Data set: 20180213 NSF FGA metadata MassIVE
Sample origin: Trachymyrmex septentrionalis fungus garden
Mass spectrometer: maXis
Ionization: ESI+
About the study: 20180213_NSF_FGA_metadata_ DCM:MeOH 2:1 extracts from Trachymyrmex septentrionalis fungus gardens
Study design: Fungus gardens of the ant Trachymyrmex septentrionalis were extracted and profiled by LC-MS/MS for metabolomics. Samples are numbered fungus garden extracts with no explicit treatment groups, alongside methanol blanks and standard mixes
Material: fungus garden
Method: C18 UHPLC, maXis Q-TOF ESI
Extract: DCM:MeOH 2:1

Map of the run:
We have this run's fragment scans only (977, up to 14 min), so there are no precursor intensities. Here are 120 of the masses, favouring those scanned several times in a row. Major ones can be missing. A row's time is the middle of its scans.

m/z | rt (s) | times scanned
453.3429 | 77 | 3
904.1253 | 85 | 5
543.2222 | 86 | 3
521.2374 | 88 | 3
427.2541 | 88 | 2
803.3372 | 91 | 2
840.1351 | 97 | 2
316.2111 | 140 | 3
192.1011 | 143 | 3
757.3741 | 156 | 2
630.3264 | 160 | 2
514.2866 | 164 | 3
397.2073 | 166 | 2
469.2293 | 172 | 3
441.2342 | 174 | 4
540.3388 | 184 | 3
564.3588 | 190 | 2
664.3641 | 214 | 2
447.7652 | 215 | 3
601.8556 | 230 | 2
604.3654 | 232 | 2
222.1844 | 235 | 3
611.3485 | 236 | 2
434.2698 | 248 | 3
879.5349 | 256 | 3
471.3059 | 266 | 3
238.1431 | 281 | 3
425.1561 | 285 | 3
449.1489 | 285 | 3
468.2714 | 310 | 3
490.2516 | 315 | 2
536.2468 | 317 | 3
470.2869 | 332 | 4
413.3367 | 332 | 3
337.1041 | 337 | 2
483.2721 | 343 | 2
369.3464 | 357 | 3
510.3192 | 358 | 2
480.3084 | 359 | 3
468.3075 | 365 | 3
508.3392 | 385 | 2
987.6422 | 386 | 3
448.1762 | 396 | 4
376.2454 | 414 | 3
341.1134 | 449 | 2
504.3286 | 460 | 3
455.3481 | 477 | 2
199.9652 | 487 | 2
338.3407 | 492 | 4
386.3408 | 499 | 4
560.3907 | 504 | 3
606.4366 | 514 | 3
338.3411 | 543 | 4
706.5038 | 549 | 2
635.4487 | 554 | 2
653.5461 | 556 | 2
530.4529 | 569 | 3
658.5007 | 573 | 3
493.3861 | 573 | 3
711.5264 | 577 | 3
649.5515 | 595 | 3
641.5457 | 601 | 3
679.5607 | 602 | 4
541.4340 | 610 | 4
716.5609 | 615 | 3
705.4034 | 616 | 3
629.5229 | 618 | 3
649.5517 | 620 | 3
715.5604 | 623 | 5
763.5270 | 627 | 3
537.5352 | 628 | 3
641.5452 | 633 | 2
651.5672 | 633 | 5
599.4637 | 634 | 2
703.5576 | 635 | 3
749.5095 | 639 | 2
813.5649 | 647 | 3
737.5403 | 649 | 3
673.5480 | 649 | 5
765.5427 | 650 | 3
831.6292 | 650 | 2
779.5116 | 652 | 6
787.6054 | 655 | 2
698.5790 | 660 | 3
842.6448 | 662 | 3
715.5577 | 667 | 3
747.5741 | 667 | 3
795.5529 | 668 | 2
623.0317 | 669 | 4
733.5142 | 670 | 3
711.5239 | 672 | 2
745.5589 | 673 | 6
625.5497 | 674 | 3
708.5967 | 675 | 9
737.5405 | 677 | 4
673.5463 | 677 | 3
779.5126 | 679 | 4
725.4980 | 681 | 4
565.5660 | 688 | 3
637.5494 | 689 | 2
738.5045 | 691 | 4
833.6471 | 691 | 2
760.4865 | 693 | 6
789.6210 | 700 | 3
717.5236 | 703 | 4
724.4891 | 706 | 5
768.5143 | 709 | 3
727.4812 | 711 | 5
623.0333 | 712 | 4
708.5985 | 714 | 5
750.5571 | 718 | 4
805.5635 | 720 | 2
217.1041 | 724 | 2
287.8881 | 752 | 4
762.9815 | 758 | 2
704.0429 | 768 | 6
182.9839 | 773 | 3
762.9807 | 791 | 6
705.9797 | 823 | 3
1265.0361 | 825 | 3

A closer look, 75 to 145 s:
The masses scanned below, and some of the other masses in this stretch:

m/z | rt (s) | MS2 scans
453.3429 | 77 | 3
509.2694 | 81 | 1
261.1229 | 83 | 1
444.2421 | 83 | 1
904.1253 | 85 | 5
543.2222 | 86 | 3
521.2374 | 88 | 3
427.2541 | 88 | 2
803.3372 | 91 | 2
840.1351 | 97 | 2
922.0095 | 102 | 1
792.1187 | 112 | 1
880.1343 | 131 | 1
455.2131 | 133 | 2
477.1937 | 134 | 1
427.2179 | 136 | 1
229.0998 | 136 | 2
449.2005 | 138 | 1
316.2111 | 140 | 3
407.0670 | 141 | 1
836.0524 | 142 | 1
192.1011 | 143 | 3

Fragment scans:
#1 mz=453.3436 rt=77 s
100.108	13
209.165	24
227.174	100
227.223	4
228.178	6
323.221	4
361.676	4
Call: Ion formula C24H45N4O4+; adduct and structure open.
Annotated peaks:
  m/z 209.165 C12H21N2O+
  m/z 227.174 C12H23N2O2+

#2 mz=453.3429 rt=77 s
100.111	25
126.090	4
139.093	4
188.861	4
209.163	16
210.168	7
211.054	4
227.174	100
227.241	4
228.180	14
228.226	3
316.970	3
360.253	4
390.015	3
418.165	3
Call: Ion formula C24H45N4O4+; adduct and structure open.
Annotated peaks:
  m/z 100.111 C6H14N+
  m/z 209.163 C12H21N2O+
  m/z 227.174 C12H23N2O2+

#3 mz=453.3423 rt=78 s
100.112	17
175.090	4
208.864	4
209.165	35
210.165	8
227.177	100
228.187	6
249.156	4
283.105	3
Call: Ion formula C24H45N4O4+; adduct and structure open.
Annotated peaks:
  m/z 100.112 C6H14N+
  m/z 209.165 C12H21N2O+
  m/z 227.177 C12H23N2O2+

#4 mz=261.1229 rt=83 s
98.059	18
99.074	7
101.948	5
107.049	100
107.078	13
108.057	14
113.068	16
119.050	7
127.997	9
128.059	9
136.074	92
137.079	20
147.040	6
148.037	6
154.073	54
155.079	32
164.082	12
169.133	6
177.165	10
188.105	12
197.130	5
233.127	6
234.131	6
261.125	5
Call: Formula C14H16N2O3, ion [M+H]+. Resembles cyclo(tyrosyl-prolyl) (O=C1C(Cc2ccc(O)cc2)N=C(O)C2CCCN12) but not peak for peak; possibly an isomer.
Annotated peaks:
  m/z 98.059 C5H8NO+
  m/z 107.049 C7H7O+
  m/z 119.050 C8H7O+
  m/z 136.074 C8H10NO+
  m/z 188.105 C12H14NO+ (loss of C2H3NO2)
  m/z 233.127 C13H17N2O2+ (loss of CO)
  m/z 261.125 precursor

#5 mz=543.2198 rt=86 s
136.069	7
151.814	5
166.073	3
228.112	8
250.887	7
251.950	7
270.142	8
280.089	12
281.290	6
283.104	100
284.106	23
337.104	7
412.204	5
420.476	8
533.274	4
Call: Elutes with scan 4, and the two masses fit one molecule, C14H16N2O3, as [M+H]+ there and [2M+Na]+ here. The ion is then C28H32N4NaO6+.
Annotated peaks:
  m/z 280.089 C10H15N3NaO5+
  m/z 412.204 C26H26N3O2+

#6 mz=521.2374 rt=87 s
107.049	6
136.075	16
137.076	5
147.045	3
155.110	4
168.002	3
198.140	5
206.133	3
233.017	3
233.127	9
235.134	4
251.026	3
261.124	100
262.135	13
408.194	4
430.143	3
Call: Appears at about the same time as scan 4, and the two masses fit one molecule, C14H16N2O3, as [M+H]+ there and [2M+H]+ here. The ion is then C28H33N4O6+.
Annotated peaks:
  m/z 107.049 C7H7O+
  m/z 136.075 C8H10NO+
  m/z 233.127 C13H17N2O2+
  m/z 261.124 C14H17N2O3+

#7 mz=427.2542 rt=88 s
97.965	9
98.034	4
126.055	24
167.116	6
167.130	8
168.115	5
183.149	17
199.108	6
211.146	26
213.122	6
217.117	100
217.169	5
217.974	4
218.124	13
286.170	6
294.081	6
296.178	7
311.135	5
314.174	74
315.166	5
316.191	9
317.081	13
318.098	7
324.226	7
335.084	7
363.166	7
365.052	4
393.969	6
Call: Likely formula C20H34N4O6 ([M+H]+, ion C20H35N4O6+).
Candidates for C20H34N4O6 [M+H]+, with the chance of each:
  CCC(C)C(N)C(=O)N1CCCC1C(=O)N1CCCC1C(=O)NC(C(=O)O)C(C)O (in silico), p=10%
  CC(C)CC(N)C(=O)N1CCCC1C(=O)N1CCCC1C(=O)NC(C(=O)O)C(C)O (in silico), p=5%
  other, p=85%
Annotated peaks:
  m/z 98.034 C3H4N3O+
  m/z 126.055 C6H8NO2+
  m/z 183.149 C10H19N2O+
  m/z 199.108 C9H15N2O3+
  m/z 211.146 C16H19+
  m/z 213.122 C10H17N2O3+
  m/z 217.117 C9H17N2O4+
  m/z 217.169 C14H21N2+
  m/z 311.135 C13H19N4O5+
  m/z 314.174 C19H24NO3+
  m/z 315.166 C13H23N4O5+
  m/z 316.191 C19H26NO3+
  m/z 324.226 C17H30N3O3+

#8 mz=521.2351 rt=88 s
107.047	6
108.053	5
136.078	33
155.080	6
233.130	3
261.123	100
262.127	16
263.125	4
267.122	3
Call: Comes out with scan 4, and together they fit one molecule, C14H16N2O3, as [M+H]+ there and [2M+H]+ here. So this ion is probably C28H33N4O6+.
Annotated peaks:
  m/z 155.080 C7H11N2O2+
  m/z 261.123 C14H17N2O3+

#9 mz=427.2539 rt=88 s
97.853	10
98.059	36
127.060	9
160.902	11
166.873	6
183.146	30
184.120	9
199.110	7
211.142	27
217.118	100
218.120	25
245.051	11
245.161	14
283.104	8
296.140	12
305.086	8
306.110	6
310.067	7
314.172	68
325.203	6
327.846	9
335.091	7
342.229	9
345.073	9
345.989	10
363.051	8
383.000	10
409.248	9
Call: Best ion formula, uncertain: C20H35N4O6+.
Candidates for C20H34N4O6 [M+H]+, with the chance of each:
  CCC(C)C(N)C(=O)N1CCCC1C(=O)N1CCCC1C(=O)NC(C(=O)O)C(C)O (in silico), p=5%
  CC(C)CC(N)C(=O)N1CCCC1C(=O)N1CCCC1C(=O)NC(C(=O)O)C(C)O (in silico), p=5%
  other, p=90%
Annotated peaks:
  m/z 98.059 C5H8NO+
  m/z 127.060 C4H7N4O+
  m/z 217.118 C9H17N2O4+
  m/z 245.051 C7H9N4O6+
  m/z 245.161 C10H21N4O3+
  m/z 283.104 C11H15N4O5+
  m/z 296.140 C17H18N3O2+
  m/z 342.229 C18H32NO5+ (loss of C2H3N3O)

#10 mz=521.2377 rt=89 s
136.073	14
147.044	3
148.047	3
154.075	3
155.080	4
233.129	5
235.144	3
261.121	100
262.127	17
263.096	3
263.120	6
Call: Appears at about the same time as scan 4, and together they fit one molecule, C14H16N2O3, as [M+H]+ there and [2M+H]+ here. That would make the ion C28H33N4O6+.
Annotated peaks:
  m/z 155.080 C7H11N2O2+
  m/z 233.129 C13H17N2O2+

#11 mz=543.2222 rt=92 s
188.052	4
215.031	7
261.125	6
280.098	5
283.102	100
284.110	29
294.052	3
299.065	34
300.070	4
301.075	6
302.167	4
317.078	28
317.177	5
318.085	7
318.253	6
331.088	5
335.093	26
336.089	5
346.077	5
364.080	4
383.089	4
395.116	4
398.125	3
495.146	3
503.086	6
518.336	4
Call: Elutes with scan 4, and together they fit one molecule, C14H16N2O3, as [M+H]+ there and [2M+Na]+ here. The ion is then C28H32N4NaO6+.
Annotated peaks:
  m/z 188.052 C5H11NNaO5+
  m/z 280.098 C17H14NO3+
  m/z 284.110 C11H19NNaO6+
  m/z 331.088 C14H16N2NaO6+
  m/z 346.077 C17H13N3NaO4+

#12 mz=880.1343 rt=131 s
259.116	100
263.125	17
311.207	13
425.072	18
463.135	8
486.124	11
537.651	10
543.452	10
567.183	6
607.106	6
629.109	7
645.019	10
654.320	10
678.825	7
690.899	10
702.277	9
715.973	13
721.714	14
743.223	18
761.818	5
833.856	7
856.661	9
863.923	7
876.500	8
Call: Best ion formula, uncertain: C26H41N7O19P3S+.

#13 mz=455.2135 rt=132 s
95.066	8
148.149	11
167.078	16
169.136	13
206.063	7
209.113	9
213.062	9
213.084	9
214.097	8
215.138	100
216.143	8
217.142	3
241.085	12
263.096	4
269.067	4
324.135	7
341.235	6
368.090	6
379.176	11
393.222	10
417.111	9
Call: Likely formula C20H30N4O8 ([M+H]+, ion C20H31N4O8+). Likely class: Polypeptides. A better scan would help confirm this.
Candidates for C20H30N4O8 [M+H]+, with the chance of each:
  CC(C)C(NC(=O)C1CCCN1C(=O)C(CCC(=O)O)NC(=O)C1CCC(=O)N1)C(=O)O (in silico), p=20%
  other, p=80%
Annotated peaks:
  m/z 209.113 C7H17N2O5+
  m/z 214.097 C12H12N3O+
  m/z 215.138 C10H19N2O3+
  m/z 241.085 C15H13O3+
  m/z 324.135 C18H18N3O3+

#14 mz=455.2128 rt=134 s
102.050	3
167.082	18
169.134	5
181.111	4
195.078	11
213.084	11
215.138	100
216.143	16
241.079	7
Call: Ion formula C20H31N4O8+; adduct and structure open. Likely class: Polypeptides.
Annotated peaks:
  m/z 167.082 C8H11N2O2+
  m/z 169.134 C9H17N2O+
  m/z 215.138 C10H19N2O3+

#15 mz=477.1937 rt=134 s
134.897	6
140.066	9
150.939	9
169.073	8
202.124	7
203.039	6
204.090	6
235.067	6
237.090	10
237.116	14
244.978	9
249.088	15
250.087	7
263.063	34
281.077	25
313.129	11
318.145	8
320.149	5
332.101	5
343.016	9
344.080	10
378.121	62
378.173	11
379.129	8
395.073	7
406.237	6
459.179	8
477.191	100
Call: Appears at about the same time as scan 13, and together they fit one molecule, C20H30N4O8, as [M+H]+ there and [M+Na]+ here. The ion is then C20H30N4NaO8+.
Annotated peaks:
  m/z 169.073 C9H10N2Na+
  m/z 250.087 C16H12NO2+
  m/z 320.149 C17H22NO5+
  m/z 477.191 precursor

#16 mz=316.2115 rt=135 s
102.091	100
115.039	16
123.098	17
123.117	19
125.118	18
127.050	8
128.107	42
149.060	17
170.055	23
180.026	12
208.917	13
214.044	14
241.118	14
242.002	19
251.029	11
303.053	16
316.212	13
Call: Likely formula C16H29NO5 ([M+H]+, ion C16H30NO5+). A better scan would help confirm this.
Candidates for C16H29NO5 [M+H]+, with the chance of each:
  COC(=O)CCC(=O)OCCN1C(C)(C)CC(O)CC1(C)C, p=9%
  CC1(C)CC(OC(=O)CCCC(=O)O)CC(C)(C)N1CCO (in silico), p=3%
  other, p=88%
Annotated peaks:
  m/z 102.091 C5H12NO+
  m/z 115.039 C5H7O3+
  m/z 123.117 C9H15+
  m/z 128.107 C7H14NO+
  m/z 149.060 C9H9O2+
  m/z 316.212 precursor

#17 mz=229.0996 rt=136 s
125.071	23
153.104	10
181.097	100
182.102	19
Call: Tentatively cyclo(methionylpropyl), CSCCC1NC(=O)C2CCCN2C1=O or a related isomer (C10H16N2O2S, [M+H]+).
Annotated peaks:
  m/z 125.071 C6H9N2O+
  m/z 181.097 C9H13N2O2+ (loss of CH4S)

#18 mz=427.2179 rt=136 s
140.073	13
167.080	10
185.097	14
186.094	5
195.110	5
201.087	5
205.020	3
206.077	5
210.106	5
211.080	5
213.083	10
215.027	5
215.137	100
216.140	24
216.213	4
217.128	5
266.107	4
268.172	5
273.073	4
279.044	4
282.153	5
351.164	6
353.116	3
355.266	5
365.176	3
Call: Best ion formula, uncertain: C19H31N4O7+.
Annotated peaks:
  m/z 167.080 C8H11N2O2+
  m/z 185.097 C13H13O+
  m/z 201.087 C8H13N2O4+
  m/z 206.077 C6H12N3O5+
  m/z 210.106 C6H16N3O5+
  m/z 213.083 C4H13N4O6+
  m/z 215.137 C10H19N2O3+
  m/z 217.128 C8H17N4O3+
  m/z 273.073 C10H13N2O7+
  m/z 282.153 C11H24NO7+
  m/z 351.164 C16H23N4O5+ (loss of C3H8O2)

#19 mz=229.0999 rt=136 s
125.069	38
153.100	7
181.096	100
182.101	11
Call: Tentatively cyclo(methionylpropyl), CSCCC1NC(=O)C2CCCN2C1=O or a related isomer (C10H16N2O2S, [M+H]+).
Annotated peaks:
  m/z 181.096 C9H13N2O2+ (loss of CH4S)

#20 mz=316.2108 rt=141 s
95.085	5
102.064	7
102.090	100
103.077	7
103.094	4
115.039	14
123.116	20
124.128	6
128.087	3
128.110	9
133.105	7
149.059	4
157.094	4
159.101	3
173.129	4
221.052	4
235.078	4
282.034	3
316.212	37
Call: Best ion formula, uncertain: C16H30NO5+. This spectrum alone may not be enough to confirm it.
Annotated peaks:
  m/z 95.085 C7H11+
  m/z 102.090 C5H12NO+
  m/z 115.039 C5H7O3+
  m/z 123.116 C9H15+
  m/z 316.212 precursor

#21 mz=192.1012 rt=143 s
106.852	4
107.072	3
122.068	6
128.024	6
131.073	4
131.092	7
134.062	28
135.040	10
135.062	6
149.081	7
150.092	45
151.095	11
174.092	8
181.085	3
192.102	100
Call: Ion formula C11H14NO2+; adduct and structure open.

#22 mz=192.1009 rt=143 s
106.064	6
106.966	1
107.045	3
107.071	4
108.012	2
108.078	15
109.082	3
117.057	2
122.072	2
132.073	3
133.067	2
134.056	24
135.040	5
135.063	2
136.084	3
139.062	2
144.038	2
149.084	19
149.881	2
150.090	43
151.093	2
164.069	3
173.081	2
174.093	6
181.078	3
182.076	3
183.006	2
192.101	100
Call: Ion formula C11H14NO2+; adduct and structure open. A better scan would help confirm this.
Annotated peaks:
  m/z 106.064 C7H8N+ (loss of C4H6O2)
  m/z 150.090 C9H12NO+ (loss of C2H2O)
  m/z 192.101 precursor

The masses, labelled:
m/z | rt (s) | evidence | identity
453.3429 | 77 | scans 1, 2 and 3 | C24H45N4O4+
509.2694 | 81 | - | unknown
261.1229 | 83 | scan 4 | tentatively cyclo(tyrosyl-prolyl) or an isomer, C14H16N2O3 [M+H]+
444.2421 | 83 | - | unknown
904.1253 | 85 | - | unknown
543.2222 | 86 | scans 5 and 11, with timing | probably [2M+Na]+ of the molecule that gives 261.1229 (tentatively cyclo(tyrosyl-prolyl) or an isomer)
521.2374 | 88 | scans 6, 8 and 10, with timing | probably [2M+H]+ of the molecule that gives 261.1229 (tentatively cyclo(tyrosyl-prolyl) or an isomer)
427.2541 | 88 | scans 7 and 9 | probably C20H34N4O6 [M+H]+
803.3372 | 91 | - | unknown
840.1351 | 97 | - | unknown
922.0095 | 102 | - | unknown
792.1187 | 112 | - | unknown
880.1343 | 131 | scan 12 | tentatively C26H41N7O19P3S+
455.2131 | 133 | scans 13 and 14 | probably C20H30N4O8 [M+H]+
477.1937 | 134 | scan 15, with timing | probably [M+Na]+ of the molecule that gives 455.2131 (C20H30N4O8)
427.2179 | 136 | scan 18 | tentatively C19H31N4O7+
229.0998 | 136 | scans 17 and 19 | tentatively cyclo(methionylpropyl) or an isomer, C10H16N2O2S [M+H]+
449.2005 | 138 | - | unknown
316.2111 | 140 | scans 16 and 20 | probably C16H29NO5 [M+H]+
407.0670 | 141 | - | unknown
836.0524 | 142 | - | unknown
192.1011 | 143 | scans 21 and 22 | probably C11H14NO2+

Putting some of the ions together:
- At 83 s, 3 masses probably come from one molecule, tentatively cyclo(tyrosyl-prolyl) or an isomer (C14H16N2O3): 261.1229 [M+H]+, 521.2374 [2M+H]+ and 543.2222 [2M+Na]+.
- At 133 s, 2 masses probably come from one molecule, C20H30N4O8: 455.2131 [M+H]+ and 477.1937 [M+Na]+.